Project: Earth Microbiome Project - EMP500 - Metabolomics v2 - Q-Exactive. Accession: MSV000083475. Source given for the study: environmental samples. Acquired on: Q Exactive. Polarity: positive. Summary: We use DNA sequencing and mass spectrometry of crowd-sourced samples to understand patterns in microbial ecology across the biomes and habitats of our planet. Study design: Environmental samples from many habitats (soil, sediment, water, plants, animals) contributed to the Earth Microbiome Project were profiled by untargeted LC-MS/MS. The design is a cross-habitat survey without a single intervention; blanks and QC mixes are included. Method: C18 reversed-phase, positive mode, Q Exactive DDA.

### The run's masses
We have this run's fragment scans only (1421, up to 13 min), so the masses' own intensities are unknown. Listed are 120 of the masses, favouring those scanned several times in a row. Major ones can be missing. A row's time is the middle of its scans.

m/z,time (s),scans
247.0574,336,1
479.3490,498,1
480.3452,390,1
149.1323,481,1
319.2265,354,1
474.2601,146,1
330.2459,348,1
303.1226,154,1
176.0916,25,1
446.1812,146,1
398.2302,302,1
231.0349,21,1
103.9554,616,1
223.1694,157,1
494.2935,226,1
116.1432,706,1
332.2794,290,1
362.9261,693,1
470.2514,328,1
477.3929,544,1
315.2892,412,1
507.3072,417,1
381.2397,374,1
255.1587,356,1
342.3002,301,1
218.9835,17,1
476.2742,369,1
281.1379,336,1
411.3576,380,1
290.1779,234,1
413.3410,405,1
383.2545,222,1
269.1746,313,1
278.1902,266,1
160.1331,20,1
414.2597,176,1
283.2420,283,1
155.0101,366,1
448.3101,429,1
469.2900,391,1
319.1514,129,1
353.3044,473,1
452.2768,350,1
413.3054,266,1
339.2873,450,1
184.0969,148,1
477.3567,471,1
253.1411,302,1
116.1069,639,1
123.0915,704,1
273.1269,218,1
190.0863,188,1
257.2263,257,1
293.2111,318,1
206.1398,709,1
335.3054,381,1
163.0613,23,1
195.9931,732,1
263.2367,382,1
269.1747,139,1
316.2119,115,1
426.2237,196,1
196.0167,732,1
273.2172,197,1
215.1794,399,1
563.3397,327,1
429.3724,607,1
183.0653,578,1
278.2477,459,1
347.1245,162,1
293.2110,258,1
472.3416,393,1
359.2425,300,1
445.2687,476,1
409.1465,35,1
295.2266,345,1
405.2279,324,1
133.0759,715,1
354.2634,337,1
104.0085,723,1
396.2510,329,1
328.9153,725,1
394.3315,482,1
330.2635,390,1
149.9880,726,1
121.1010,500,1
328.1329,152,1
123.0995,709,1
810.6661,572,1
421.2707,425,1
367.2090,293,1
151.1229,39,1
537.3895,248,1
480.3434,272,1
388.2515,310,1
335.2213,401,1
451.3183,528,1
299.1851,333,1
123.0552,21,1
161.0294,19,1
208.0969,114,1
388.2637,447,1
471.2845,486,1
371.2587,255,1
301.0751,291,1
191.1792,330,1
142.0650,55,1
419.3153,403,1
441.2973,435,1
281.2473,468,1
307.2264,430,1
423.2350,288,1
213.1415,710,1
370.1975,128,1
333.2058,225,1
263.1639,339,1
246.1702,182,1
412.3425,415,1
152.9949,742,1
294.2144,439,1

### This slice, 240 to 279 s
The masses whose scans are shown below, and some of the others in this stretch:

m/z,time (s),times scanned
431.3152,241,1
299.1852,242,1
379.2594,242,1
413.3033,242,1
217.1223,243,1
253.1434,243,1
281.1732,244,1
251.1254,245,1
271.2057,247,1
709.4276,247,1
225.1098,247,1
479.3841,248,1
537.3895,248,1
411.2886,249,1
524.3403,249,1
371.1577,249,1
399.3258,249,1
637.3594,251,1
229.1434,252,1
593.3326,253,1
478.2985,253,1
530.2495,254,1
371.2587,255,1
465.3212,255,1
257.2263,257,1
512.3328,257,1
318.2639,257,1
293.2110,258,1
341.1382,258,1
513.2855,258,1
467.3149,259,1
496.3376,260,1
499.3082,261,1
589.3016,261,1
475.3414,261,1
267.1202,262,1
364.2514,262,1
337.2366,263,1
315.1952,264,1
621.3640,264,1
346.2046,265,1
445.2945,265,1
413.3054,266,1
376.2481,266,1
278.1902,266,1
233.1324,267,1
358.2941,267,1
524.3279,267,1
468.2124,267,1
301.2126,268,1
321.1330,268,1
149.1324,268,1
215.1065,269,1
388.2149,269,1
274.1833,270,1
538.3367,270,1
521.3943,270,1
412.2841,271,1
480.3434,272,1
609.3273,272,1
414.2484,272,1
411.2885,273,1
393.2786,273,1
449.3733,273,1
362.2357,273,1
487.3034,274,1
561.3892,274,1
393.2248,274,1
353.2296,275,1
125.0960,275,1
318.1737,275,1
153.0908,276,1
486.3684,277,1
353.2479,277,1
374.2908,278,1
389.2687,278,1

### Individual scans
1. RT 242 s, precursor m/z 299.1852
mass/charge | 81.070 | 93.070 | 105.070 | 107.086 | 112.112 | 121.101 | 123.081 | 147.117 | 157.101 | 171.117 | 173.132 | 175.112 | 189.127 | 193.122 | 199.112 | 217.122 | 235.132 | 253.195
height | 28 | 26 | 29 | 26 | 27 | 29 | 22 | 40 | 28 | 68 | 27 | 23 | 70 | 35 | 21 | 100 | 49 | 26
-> Likely formula C16H26O5 ([M+H]+, ion C16H27O5+).
Fragment ions: m/z 81.070 C6H9+ | m/z 93.070 C7H9+ | m/z 105.070 C8H9+ | m/z 107.086 C8H11+ | m/z 121.101 C9H13+ | m/z 123.081 C8H11O+ | m/z 147.117 C11H15+ | m/z 157.101 C12H13+ | m/z 171.117 C13H15+ | m/z 173.132 C13H17+ | m/z 189.127 C13H17O+ | m/z 193.122 C12H17O2+ | m/z 199.112 C14H15O+ | m/z 217.122 C14H17O2+

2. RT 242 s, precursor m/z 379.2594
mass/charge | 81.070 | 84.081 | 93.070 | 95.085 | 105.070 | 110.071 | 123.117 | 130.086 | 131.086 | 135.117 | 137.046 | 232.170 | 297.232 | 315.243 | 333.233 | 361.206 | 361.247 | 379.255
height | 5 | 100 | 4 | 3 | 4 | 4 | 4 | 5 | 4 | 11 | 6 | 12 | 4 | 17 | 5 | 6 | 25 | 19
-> Neutral losses: CH2O2 + H2O to 315.243. Formula candidates: C21H35N2O4+ 0.83. If right, neutral C21H34N2O4, [M+H]+. If C21H35N2O4+: peaks explained: 315.243 C20H31N2O+, 232.170 C15H22NO+, 135.117 C10H15+, 130.086 C6H12NO2+, 84.081 C5H10N+, 81.070 C6H9+. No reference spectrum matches.

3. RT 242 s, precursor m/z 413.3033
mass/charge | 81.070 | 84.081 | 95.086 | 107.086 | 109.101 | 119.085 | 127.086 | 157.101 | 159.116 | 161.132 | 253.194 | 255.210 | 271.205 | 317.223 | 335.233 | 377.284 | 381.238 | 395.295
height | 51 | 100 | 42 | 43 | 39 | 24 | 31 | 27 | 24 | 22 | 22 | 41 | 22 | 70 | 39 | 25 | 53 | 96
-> Small ions: 161.132 C12H17+, 159.116 C12H15+, 157.101 C12H13+, 127.086 C6H11N2O+, 119.085 C9H11+, 109.101 C8H13+, 107.086 C8H11+, 95.086 C7H11+, 84.081 C5H10N+, 81.070 C6H9+. Formula: undetermined. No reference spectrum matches.

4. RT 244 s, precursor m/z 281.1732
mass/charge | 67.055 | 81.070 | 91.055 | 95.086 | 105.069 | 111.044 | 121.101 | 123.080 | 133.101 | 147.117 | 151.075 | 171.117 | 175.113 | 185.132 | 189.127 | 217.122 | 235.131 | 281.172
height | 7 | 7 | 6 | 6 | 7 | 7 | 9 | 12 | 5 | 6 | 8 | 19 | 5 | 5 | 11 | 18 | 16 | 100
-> Neutral losses: C2H6O to 235.131. Small ions: 133.101 C10H13+, 123.080 C8H11O+, 121.101 C9H13+, 111.044 C6H7O2+, 105.069 C8H9+, 95.086 C7H11+, 91.055 C7H7+, 81.070 C6H9+, 67.055 C5H7+. Formula candidates: C10H26N4O3P+ 0.10. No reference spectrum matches.

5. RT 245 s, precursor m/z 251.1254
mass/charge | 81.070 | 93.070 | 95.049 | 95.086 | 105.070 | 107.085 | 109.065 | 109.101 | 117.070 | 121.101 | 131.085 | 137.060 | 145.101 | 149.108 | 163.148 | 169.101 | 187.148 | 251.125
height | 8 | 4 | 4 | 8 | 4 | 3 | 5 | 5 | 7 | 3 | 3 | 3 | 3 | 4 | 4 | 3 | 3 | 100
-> A weak lead: FA 12:2;O2, C12H20O4, [M+Na]+. This ion alone may not settle the call.
Fragment ions: m/z 81.070 C6H9+ | m/z 93.070 C7H9+ | m/z 95.049 C6H7O+ | m/z 95.086 C7H11+ | m/z 105.070 C8H9+ | m/z 107.085 C8H11+ | m/z 109.065 C7H9O+ | m/z 109.101 C8H13+ | m/z 117.070 C9H9+ | m/z 121.101 C9H13+ | m/z 131.085 C10H11+ | m/z 137.060 C8H9O2+ | m/z 145.101 C11H13+ | m/z 251.125 precursor

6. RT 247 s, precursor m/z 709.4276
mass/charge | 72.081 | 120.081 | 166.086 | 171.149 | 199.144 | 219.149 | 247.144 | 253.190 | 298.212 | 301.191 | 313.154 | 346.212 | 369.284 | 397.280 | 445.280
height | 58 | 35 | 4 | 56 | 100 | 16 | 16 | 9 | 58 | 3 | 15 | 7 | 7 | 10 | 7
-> Likely formula C38H56N6O7 ([M+H]+, ion C38H57N6O7+). Class: Carboxylic acids and derivatives.
Fragment ions: m/z 72.081 C4H10N+ | m/z 120.081 C8H10N+ | m/z 171.149 C9H19N2O+ | m/z 199.144 C10H19N2O2+ | m/z 219.149 C13H19N2O+ | m/z 247.144 C14H19N2O2+ | m/z 253.190 C14H25N2O2+ | m/z 298.212 C15H28N3O3+ | m/z 313.154 C18H21N2O3+ | m/z 346.212 C19H28N3O3+ | m/z 397.280 C20H37N4O4+ | m/z 445.280 C24H37N4O4+
Chance of each structure for C38H56N6O7 [M+H]+: CC(C)C(N)C(=O)NC(C(=O)NC(C(=O)NC(C(=O)NC(Cc1ccccc1)C(=O)NC(Cc1ccccc1)C(=O)O)C(C)C)C(C)C)C(C)C (in silico), p=0.22 | not listed, p=0.78

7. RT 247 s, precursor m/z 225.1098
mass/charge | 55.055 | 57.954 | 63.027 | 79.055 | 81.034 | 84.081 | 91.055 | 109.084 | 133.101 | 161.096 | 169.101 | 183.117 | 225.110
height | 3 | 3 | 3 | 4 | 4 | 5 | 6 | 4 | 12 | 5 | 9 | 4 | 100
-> Small ions: 84.081 C5H10N+, 55.055 C4H7+. Formula: undetermined. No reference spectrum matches.

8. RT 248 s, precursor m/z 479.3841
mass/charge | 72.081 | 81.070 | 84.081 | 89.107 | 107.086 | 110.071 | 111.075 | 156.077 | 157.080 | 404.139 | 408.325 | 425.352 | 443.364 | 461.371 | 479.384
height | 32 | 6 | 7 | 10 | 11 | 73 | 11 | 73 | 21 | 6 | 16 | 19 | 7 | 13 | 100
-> Ion formula C28H51N2O4+; adduct and structure open.

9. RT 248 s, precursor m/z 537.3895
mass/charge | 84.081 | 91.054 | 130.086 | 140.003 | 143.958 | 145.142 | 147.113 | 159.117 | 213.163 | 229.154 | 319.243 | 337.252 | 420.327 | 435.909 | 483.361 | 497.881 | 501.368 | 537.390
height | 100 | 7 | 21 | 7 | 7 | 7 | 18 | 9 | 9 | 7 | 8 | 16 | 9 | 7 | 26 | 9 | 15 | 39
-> Lys-CA, CC(CCC(=O)NC(CCCCN)C(=O)O)C1CCC2C3C(O)CC4CC(O)CCC4(C)C3CC(O)C12C or a close isomer (C30H52N2O6, [M+H]+). Class: Steroids and steroid derivatives.
Fragment ions: m/z 84.081 C5H10N+ | m/z 91.054 C7H7+ | m/z 130.086 C6H12NO2+ | m/z 147.113 C6H15N2O2+ | m/z 159.117 C12H15+ | m/z 213.163 C16H21+ | m/z 229.154 C11H21N2O3+ | m/z 420.327 C29H42NO+ | m/z 501.368 C30H49N2O4+ | m/z 537.390 precursor
Chance of each structure for C30H52N2O6 [M+H]+: Lys-CA, CC(CCC(=O)NC(CCCCN)C(=O)O)C1CCC2C3C(O)CC4CC(O)CCC4(C)C3CC(O)C12C, p=0.29 | not listed, p=0.71

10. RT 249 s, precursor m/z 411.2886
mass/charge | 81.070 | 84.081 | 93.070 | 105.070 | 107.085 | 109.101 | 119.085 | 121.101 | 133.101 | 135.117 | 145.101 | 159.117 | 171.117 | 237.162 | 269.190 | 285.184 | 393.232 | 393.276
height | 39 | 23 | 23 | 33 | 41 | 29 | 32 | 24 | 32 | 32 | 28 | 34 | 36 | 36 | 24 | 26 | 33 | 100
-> Small ions: 171.117 C13H15+, 159.117 C12H15+, 145.101 C11H13+, 135.117 C10H15+, 133.101 C10H13+, 121.101 C9H13+, 119.085 C9H11+, 109.101 C8H13+, 107.085 C8H11+, 105.070 C8H9+, 93.070 C7H9+, 84.081 C5H10N+, 81.070 C6H9+. Formula: undetermined. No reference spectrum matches.

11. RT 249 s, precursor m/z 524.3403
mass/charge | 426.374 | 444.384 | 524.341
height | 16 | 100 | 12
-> Tentative composition C29H50NO5S+.
Fragment ions: m/z 426.374 C29H48NO+ | m/z 444.384 C29H50NO2+ | m/z 524.341 precursor
Chance of each structure for C29H49NO5S [M+H]+: CCC(C=CC(C)C1CCC2C3CC(=NO)C4CC(OS(=O)(=O)O)CCC4(C)C3CCC12C)C(C)C, p=0.10 | CC1CCC2(C)C(C1)CC(OS(=O)(=O)O)C1C2CCC2(C)C(C(C)CCC(=O)N3CCCC3)CCC12, p=0.03 | not listed, p=0.87

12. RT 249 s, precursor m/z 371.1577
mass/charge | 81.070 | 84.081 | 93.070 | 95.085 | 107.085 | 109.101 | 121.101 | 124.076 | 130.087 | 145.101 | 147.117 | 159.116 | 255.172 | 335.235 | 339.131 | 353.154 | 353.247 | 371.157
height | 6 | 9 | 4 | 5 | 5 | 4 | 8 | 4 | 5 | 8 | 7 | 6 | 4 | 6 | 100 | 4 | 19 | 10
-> Likely formula C18H24N2O5 ([M+Na]+, ion C18H24N2NaO5+). This ion alone may not settle the call.
Fragment ions: m/z 81.070 C6H9+ | m/z 84.081 C5H10N+ | m/z 93.070 C7H9+ | m/z 95.085 C7H11+ | m/z 107.085 C8H11+ | m/z 109.101 C8H13+ | m/z 121.101 C9H13+ | m/z 130.087 C6H12NO2+ | m/z 145.101 C11H13+ | m/z 147.117 C11H15+ | m/z 159.116 C12H15+ | m/z 255.172 C16H24NaO+ | m/z 339.131 C17H20N2NaO4+ | m/z 371.157 precursor

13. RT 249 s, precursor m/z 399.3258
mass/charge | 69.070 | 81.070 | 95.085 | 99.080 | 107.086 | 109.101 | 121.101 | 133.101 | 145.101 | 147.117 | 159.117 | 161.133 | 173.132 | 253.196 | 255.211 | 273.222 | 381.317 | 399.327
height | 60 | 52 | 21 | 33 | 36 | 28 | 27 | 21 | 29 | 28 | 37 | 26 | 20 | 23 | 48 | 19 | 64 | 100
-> Ion formula C27H43O2+; adduct and structure open. Class: Steroids and steroid derivatives.
Fragment ions: m/z 69.070 C5H9+ | m/z 81.070 C6H9+ | m/z 95.085 C7H11+ | m/z 99.080 C6H11O+ | m/z 107.086 C8H11+ | m/z 109.101 C8H13+ | m/z 121.101 C9H13+ | m/z 133.101 C10H13+ | m/z 145.101 C11H13+ | m/z 147.117 C11H15+ | m/z 159.117 C12H15+ | m/z 161.133 C12H17+ | m/z 173.132 C13H17+ | m/z 255.211 C19H27+ | m/z 273.222 C19H29O+ | m/z 399.327 precursor

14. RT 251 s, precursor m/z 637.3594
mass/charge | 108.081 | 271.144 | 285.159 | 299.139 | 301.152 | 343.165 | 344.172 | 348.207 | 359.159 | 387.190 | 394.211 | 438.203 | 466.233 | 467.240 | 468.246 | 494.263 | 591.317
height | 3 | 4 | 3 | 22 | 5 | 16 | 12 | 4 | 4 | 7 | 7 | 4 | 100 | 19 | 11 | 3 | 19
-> Tentative composition C35H49N4O7+.
Fragment ions: m/z 271.144 C16H19N2O2+ | m/z 299.139 C17H19N2O3+ | m/z 343.165 C19H23N2O4+ | m/z 344.172 C19H24N2O4+• | m/z 348.207 C22H26N3O+ | m/z 359.159 C19H23N2O5+ | m/z 387.190 C21H27N2O5+ | m/z 466.233 C26H32N3O5+ | m/z 467.240 C26H33N3O5+• | m/z 591.317 C33H43N4O6+

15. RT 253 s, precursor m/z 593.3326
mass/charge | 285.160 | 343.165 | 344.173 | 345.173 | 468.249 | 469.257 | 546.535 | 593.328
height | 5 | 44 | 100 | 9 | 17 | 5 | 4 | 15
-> Likely formula C33H44N4O6 ([M+H]+, ion C33H45N4O6+). Class: Tetrapyrroles and derivatives.
Fragment ions: m/z 285.160 C17H21N2O2+ | m/z 343.165 C19H23N2O4+ | m/z 344.173 C19H24N2O4+• | m/z 468.249 C26H34N3O5+ | m/z 593.328 precursor
Chance of each structure for C33H44N4O6 [M+H]+: CCC1=C(C)C(Cc2[nH]c(C=C3N=C(CC4NC(=O)C(C)C4CC)C(C)=C3CCC(=O)O)c(CCC(=O)O)c2C)NC1=O (in silico), p=0.16 | not listed, p=0.84

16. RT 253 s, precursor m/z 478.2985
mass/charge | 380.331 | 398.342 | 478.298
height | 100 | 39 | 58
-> Tentative composition C27H44NO4S+.
Fragment ions: m/z 380.331 C27H42N+ | m/z 398.342 C27H44NO+ | m/z 478.298 precursor

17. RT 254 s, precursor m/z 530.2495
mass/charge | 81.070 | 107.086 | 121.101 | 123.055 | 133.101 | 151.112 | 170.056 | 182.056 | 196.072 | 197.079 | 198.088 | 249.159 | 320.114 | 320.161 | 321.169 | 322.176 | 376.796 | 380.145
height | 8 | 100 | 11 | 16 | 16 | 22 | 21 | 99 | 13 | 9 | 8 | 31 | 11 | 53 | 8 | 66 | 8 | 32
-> Small ions: 170.056 C6H8N3O3+, 151.112 C10H15O+, 133.101 C10H13+, 123.055 C6H7N2O+, 121.101 C9H13+, 107.086 C8H11+, 81.070 C6H9+. Formula candidates: C27H36N3O8+ 0.39. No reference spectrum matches.

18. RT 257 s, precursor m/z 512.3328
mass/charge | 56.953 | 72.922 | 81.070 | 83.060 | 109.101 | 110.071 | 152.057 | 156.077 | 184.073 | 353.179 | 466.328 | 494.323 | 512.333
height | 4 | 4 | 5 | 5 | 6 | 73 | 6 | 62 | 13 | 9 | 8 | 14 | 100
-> Likely formula C26H45N3O7 ([M+H]+, ion C26H46N3O7+).
Fragment ions: m/z 81.070 C6H9+ | m/z 83.060 C4H7N2+ | m/z 109.101 C8H13+ | m/z 110.071 C5H8N3+ | m/z 156.077 C6H10N3O2+ | m/z 466.328 C25H44N3O5+ | m/z 494.323 C26H44N3O6+ | m/z 512.333 precursor

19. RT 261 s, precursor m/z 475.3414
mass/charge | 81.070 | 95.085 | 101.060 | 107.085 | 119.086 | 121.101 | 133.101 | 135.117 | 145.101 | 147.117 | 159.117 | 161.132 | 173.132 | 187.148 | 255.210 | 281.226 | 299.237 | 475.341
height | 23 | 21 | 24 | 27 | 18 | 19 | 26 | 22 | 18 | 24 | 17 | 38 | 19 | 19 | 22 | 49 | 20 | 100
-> Level 3: related to the [M+H]+ ion of 9-acetyl-17-hydroxy-10,14-dimethyl-20-oxahexacyclo[11.9.0.0<2,10>.0<4,9>.0<14, 19>.0<19,21>]docosane, CC(=O)C12CCCCC1CC1C3CC4OC45CC(O)CCC5(C)C3CCC12C, with +C4H8O2 (+88.0524 Da). Likely C29H46O5, observed as [M+H]+. The link is tentative.
Fragment ions: m/z 81.070 C6H9+ | m/z 95.085 C7H11+ | m/z 107.085 C8H11+ | m/z 119.086 C9H11+ | m/z 121.101 C9H13+ | m/z 133.101 C10H13+ | m/z 135.117 C10H15+ | m/z 145.101 C11H13+ | m/z 147.117 C11H15+ | m/z 159.117 C12H15+ | m/z 161.132 C12H17+ | m/z 173.132 C13H17+ | m/z 187.148 C14H19+ | m/z 475.341 precursor

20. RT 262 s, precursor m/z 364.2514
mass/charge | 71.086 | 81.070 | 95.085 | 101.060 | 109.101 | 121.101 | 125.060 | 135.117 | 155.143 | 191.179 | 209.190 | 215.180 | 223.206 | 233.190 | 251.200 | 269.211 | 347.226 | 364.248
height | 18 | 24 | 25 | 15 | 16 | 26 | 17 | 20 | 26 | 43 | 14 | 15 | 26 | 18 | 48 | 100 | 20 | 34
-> Precursor ion composition C18H38NO4S+; no structure assigned.
Fragment ions: m/z 71.086 C5H11+ | m/z 81.070 C6H9+ | m/z 95.085 C7H11+ | m/z 101.060 C5H9O2+ | m/z 109.101 C8H13+ | m/z 121.101 C9H13+ | m/z 125.060 C7H9O2+ | m/z 135.117 C10H15+ | m/z 155.143 C10H19O+ | m/z 191.179 C14H23+ | m/z 209.190 C14H25O+ | m/z 215.180 C16H23+ | m/z 223.206 C15H27O+ | m/z 233.190 C16H25O+ | m/z 251.200 C16H27O2+ | m/z 269.211 C16H29O3+ | m/z 347.226 C18H35O4S+ | m/z 364.248 precursor

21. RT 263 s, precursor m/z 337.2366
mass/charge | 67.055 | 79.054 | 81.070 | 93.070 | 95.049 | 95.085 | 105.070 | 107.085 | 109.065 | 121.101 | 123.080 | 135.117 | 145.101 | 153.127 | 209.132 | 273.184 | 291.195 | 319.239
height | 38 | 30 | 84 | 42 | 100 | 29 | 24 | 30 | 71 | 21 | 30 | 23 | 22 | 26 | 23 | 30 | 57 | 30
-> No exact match. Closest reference: FA 18:3;O2 ([M+H-H2O]+ 293.2111), shifted by +44.0262 (+C2H4O). That gives C20H33O4+. The formula is firmer than the structure.
Fragment ions: m/z 67.055 C5H7+ | m/z 79.054 C6H7+ | m/z 81.070 C6H9+ | m/z 93.070 C7H9+ | m/z 95.049 C6H7O+ | m/z 95.085 C7H11+ | m/z 105.070 C8H9+ | m/z 107.085 C8H11+ | m/z 109.065 C7H9O+ | m/z 121.101 C9H13+ | m/z 123.080 C8H11O+ | m/z 135.117 C10H15+ | m/z 145.101 C11H13+ | m/z 153.127 C10H17O+

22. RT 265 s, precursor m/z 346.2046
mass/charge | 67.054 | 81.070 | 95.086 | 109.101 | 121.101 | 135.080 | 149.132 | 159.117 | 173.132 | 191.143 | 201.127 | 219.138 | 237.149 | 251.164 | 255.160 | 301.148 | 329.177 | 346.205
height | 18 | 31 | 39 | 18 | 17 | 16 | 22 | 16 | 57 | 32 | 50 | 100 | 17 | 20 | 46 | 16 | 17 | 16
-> Precursor ion composition C17H32NO4S+; no structure assigned.
Fragment ions: m/z 67.054 C5H7+ | m/z 81.070 C6H9+ | m/z 95.086 C7H11+ | m/z 109.101 C8H13+ | m/z 121.101 C9H13+ | m/z 135.080 C9H11O+ | m/z 149.132 C11H17+ | m/z 159.117 C12H15+ | m/z 173.132 C13H17+ | m/z 191.143 C13H19O+ | m/z 201.127 C14H17O+ | m/z 219.138 C14H19O2+ | m/z 237.149 C14H21O3+ | m/z 251.164 C15H23O3+ | m/z 255.160 C14H23O4+ | m/z 329.177 C17H29O4S+ | m/z 346.205 precursor

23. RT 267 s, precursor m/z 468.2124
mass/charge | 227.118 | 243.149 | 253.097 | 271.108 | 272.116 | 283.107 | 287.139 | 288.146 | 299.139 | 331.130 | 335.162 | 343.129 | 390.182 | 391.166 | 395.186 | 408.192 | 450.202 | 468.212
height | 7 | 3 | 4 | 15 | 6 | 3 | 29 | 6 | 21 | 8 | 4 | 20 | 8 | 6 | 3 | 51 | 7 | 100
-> Likely formula C25H29N3O6 ([M+H]+, ion C25H30N3O6+). Class: Tetrapyrroles and derivatives.
Fragment ions: m/z 227.118 C14H15N2O+ | m/z 243.149 C15H19N2O+ | m/z 253.097 C15H13N2O2+ | m/z 271.108 C15H15N2O3+ | m/z 272.116 C15H16N2O3+• | m/z 283.107 C16H15N2O3+ | m/z 287.139 C16H19N2O3+ | m/z 288.146 C16H20N2O3+• | m/z 299.139 C17H19N2O3+ | m/z 343.129 C18H19N2O5+ | m/z 391.166 C23H23N2O4+ | m/z 395.186 C24H27O5+ | m/z 408.192 C23H26N3O4+ | m/z 450.202 C25H28N3O5+ | m/z 468.212 precursor
Chance of each structure for C25H29N3O6 [M+H]+: CCC1=C(C)C(=Cc2[nH]c(C=C3NC(=O)C(C)=C3CCC(=O)O)c(CCC(=O)O)c2C)NC1=O (in silico), p=0.10 | CCC1=C(C)C(=O)NC1=Cc1[nH]c(C=C2NC(=O)C(C)=C2CCC(=O)O)c(CCC(=O)O)c1C (in silico), p=0.03 | not listed, p=0.87

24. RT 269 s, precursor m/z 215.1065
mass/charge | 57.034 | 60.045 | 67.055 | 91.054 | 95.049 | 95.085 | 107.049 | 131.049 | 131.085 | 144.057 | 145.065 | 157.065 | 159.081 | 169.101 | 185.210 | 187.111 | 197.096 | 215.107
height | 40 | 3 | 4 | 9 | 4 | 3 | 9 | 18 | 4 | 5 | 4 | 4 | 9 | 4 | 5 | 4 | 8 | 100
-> Ion formula C14H15O2+; adduct and structure open.
Fragment ions: m/z 57.034 C3H5O+ | m/z 67.055 C5H7+ | m/z 91.054 C7H7+ | m/z 95.049 C6H7O+ | m/z 95.085 C7H11+ | m/z 107.049 C7H7O+ | m/z 131.049 C9H7O+ | m/z 131.085 C10H11+ | m/z 144.057 C10H8O+• | m/z 145.065 C10H9O+ | m/z 157.065 C11H9O+ | m/z 159.081 C11H11O+ | m/z 169.101 C13H13+ | m/z 187.111 C13H15O+ | m/z 197.096 C14H13O+ | m/z 215.107 precursor

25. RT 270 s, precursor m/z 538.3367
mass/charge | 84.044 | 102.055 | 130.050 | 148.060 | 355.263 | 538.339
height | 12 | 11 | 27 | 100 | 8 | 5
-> Likely formula C29H47NO8 ([M+H]+, ion C29H48NO8+). Class: Steroids and steroid derivatives.
Fragment ions: m/z 84.044 C4H6NO+ | m/z 102.055 C4H8NO2+ | m/z 130.050 C5H8NO3+ | m/z 148.060 C5H10NO4+ | m/z 355.263 C24H35O2+ | m/z 538.339 precursor

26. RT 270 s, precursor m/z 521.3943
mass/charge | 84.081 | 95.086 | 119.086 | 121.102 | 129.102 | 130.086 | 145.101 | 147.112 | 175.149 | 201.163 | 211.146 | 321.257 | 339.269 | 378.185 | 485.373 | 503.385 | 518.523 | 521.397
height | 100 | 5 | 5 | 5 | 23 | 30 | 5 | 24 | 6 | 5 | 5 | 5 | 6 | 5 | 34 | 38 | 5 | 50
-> Likely formula C30H52N2O5 ([M+H]+, ion C30H53N2O5+). Class: Steroids and steroid derivatives.
Fragment ions: m/z 84.081 C5H10N+ | m/z 95.086 C7H11+ | m/z 119.086 C9H11+ | m/z 121.102 C9H13+ | m/z 129.102 C6H13N2O+ | m/z 130.086 C6H12NO2+ | m/z 145.101 C11H13+ | m/z 147.112 C6H15N2O2+ | m/z 175.149 C13H19+ | m/z 201.163 C15H21+ | m/z 485.373 C30H49N2O3+ | m/z 503.385 C30H51N2O4+ | m/z 521.397 precursor

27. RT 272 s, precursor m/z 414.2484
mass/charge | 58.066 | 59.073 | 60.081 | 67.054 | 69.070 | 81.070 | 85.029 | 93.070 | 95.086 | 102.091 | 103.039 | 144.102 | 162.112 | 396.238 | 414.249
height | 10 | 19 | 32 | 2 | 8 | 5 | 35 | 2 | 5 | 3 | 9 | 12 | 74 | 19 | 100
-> Likely formula C21H35NO7 ([M+H]+, ion C21H36NO7+).
Fragment ions: m/z 58.066 C3H8N+ | m/z 60.081 C3H10N+ | m/z 69.070 C5H9+ | m/z 81.070 C6H9+ | m/z 85.029 C4H5O2+ | m/z 95.086 C7H11+ | m/z 102.091 C5H12NO+ | m/z 103.039 C4H7O3+ | m/z 144.102 C7H14NO2+ | m/z 162.112 C7H16NO3+ | m/z 396.238 C21H34NO6+ | m/z 414.249 precursor

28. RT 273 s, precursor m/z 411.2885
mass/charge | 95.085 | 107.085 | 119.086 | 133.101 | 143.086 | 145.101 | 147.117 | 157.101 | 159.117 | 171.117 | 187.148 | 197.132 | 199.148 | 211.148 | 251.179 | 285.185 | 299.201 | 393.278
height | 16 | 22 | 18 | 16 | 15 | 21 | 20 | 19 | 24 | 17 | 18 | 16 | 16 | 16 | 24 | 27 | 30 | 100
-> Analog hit: trihydroxycholestanoic acid | CC(CCCC(C)C1CCC2C3C(O)CC4CC(O)CCC4(C)C3CC(O)C12C)C(=O)O | [M+H-2H2O]+ | delta -4.0313 | -H4. Ion formula C27H39O3+. The link is tentative.
Fragment ions: m/z 95.085 C7H11+ | m/z 107.085 C8H11+ | m/z 119.086 C9H11+ | m/z 133.101 C10H13+ | m/z 143.086 C11H11+ | m/z 145.101 C11H13+ | m/z 147.117 C11H15+ | m/z 157.101 C12H13+ | m/z 159.117 C12H15+ | m/z 171.117 C13H15+ | m/z 187.148 C14H19+ | m/z 197.132 C15H17+ | m/z 199.148 C15H19+ | m/z 211.148 C16H19+ | m/z 251.179 C19H23+ | m/z 285.185 C19H25O2+ | m/z 299.201 C20H27O2+ | m/z 393.278 C27H37O2+

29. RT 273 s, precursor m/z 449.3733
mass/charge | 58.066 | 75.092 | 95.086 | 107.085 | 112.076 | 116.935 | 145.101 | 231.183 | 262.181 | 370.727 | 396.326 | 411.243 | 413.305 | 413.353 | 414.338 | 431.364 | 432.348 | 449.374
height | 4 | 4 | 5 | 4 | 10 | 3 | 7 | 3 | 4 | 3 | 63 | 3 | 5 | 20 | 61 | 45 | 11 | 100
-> Likely formula C27H48N2O3 ([M+H]+, ion C27H49N2O3+). Class: Steroids and steroid derivatives.
Fragment ions: m/z 58.066 C3H8N+ | m/z 75.092 C3H11N2+ | m/z 95.086 C7H11+ | m/z 107.085 C8H11+ | m/z 112.076 C6H10NO+ | m/z 145.101 C11H13+ | m/z 262.181 C16H24NO2+ | m/z 396.326 C27H42NO+ | m/z 413.353 C27H45N2O+ | m/z 414.338 C27H44NO2+ | m/z 431.364 C27H47N2O2+ | m/z 432.348 C27H46NO3+ | m/z 449.374 precursor
Chance of each structure for C27H48N2O3 [M+H]+: CC(CCC(=O)NCCCN)C1CCC2C3CCC4CC(O)CCC4(C)C3CC(O)C12C (in silico), p=0.10 | CC(CCC(=O)NCCCN)C1CCC2C3C(O)CC4CCCCC4(C)C3CC(O)C12C (in silico), p=0.09 | not listed, p=0.81

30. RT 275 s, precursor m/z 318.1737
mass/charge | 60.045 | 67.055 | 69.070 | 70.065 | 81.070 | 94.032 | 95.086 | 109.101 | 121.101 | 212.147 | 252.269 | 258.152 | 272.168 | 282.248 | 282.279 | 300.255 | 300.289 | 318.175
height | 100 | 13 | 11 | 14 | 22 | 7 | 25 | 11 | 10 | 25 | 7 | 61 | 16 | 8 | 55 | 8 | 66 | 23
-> Tentative composition C15H28NO4S+.
Fragment ions: m/z 60.045 C2H6NO+ | m/z 67.055 C5H7+ | m/z 69.070 C5H9+ | m/z 70.065 C4H8N+ | m/z 81.070 C6H9+ | m/z 94.032 C2H8NOS+ | m/z 95.086 C7H11+ | m/z 109.101 C8H13+ | m/z 121.101 C9H13+ | m/z 212.147 C12H22NS+ | m/z 258.152 C13H24NO2S+ | m/z 272.168 C14H26NO2S+ | m/z 318.175 precursor

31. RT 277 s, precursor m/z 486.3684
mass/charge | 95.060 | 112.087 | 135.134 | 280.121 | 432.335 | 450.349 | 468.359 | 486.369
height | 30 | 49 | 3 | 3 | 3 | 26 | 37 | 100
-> Likely formula C29H47N3O3 ([M+H]+, ion C29H48N3O3+). Class: Steroids and steroid derivatives.
Fragment ions: m/z 95.060 C5H7N2+ | m/z 112.087 C5H10N3+ | m/z 450.349 C29H44N3O+ | m/z 468.359 C29H46N3O2+ | m/z 486.369 precursor
Chance of each structure for C29H47N3O3 [M+H]+: CC(CCC(=O)NCCc1cnc[nH]1)C1CCC2C3CC(O)C4CC(O)CCC4(C)C3CCC12C (in silico), p=0.10 | not listed, p=0.90

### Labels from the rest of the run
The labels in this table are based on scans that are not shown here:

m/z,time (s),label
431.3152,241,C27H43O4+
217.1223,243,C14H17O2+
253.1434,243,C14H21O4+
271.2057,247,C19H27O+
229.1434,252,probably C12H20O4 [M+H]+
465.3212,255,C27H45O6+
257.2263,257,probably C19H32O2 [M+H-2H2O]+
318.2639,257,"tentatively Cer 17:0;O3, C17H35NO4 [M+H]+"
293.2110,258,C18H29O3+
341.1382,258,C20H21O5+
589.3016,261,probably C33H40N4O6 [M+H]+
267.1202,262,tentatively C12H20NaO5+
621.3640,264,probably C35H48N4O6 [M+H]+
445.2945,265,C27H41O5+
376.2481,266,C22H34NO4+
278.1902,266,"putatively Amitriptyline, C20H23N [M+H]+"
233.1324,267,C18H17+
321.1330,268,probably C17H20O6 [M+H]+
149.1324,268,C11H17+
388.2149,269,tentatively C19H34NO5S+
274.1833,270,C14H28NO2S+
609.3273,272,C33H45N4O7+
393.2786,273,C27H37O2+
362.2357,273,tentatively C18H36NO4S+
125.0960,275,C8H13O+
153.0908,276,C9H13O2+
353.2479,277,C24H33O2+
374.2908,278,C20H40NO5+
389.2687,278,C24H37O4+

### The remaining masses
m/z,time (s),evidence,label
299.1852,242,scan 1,probably C16H26O5 [M+H]+
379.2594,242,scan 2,not assigned
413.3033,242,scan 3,not assigned
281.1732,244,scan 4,not assigned
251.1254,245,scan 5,"tentatively FA 12:2;O2, C12H20O4 [M+Na]+"
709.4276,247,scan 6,probably C38H56N6O7 [M+H]+
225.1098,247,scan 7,not assigned
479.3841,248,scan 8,probably C28H51N2O4+
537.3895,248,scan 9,"Lys-CA or an isomer, C30H52N2O6 [M+H]+"
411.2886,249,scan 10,not assigned
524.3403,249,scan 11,tentatively C29H50NO5S+
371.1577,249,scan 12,probably C18H24N2O5 [M+Na]+
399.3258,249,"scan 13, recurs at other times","C27H43O2+ (perhaps background, or a peak's tail)"
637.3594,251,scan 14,tentatively C35H49N4O7+
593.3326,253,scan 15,probably C33H44N4O6 [M+H]+
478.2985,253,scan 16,tentatively C27H44NO4S+
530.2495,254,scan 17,not assigned
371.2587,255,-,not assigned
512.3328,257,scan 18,probably C26H45N3O7 [M+H]+
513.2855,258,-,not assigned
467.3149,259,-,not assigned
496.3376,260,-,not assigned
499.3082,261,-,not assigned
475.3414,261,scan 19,probably C29H46O5 [M+H]+
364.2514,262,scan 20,C18H38NO4S+
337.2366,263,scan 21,C20H33O4+
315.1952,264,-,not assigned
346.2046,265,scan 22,C17H32NO4S+
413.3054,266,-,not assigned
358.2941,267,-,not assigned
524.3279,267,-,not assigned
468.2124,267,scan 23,probably C25H29N3O6 [M+H]+
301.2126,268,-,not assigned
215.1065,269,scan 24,C14H15O2+
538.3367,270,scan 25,probably C29H47NO8 [M+H]+
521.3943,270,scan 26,probably C30H52N2O5 [M+H]+
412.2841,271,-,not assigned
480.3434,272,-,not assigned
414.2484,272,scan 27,probably C21H35NO7 [M+H]+
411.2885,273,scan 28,C27H39O3+
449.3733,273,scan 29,probably C27H48N2O3 [M+H]+
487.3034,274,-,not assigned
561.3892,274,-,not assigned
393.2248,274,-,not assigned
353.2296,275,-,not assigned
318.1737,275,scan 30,tentatively C15H28NO4S+
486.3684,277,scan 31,probably C29H47N3O3 [M+H]+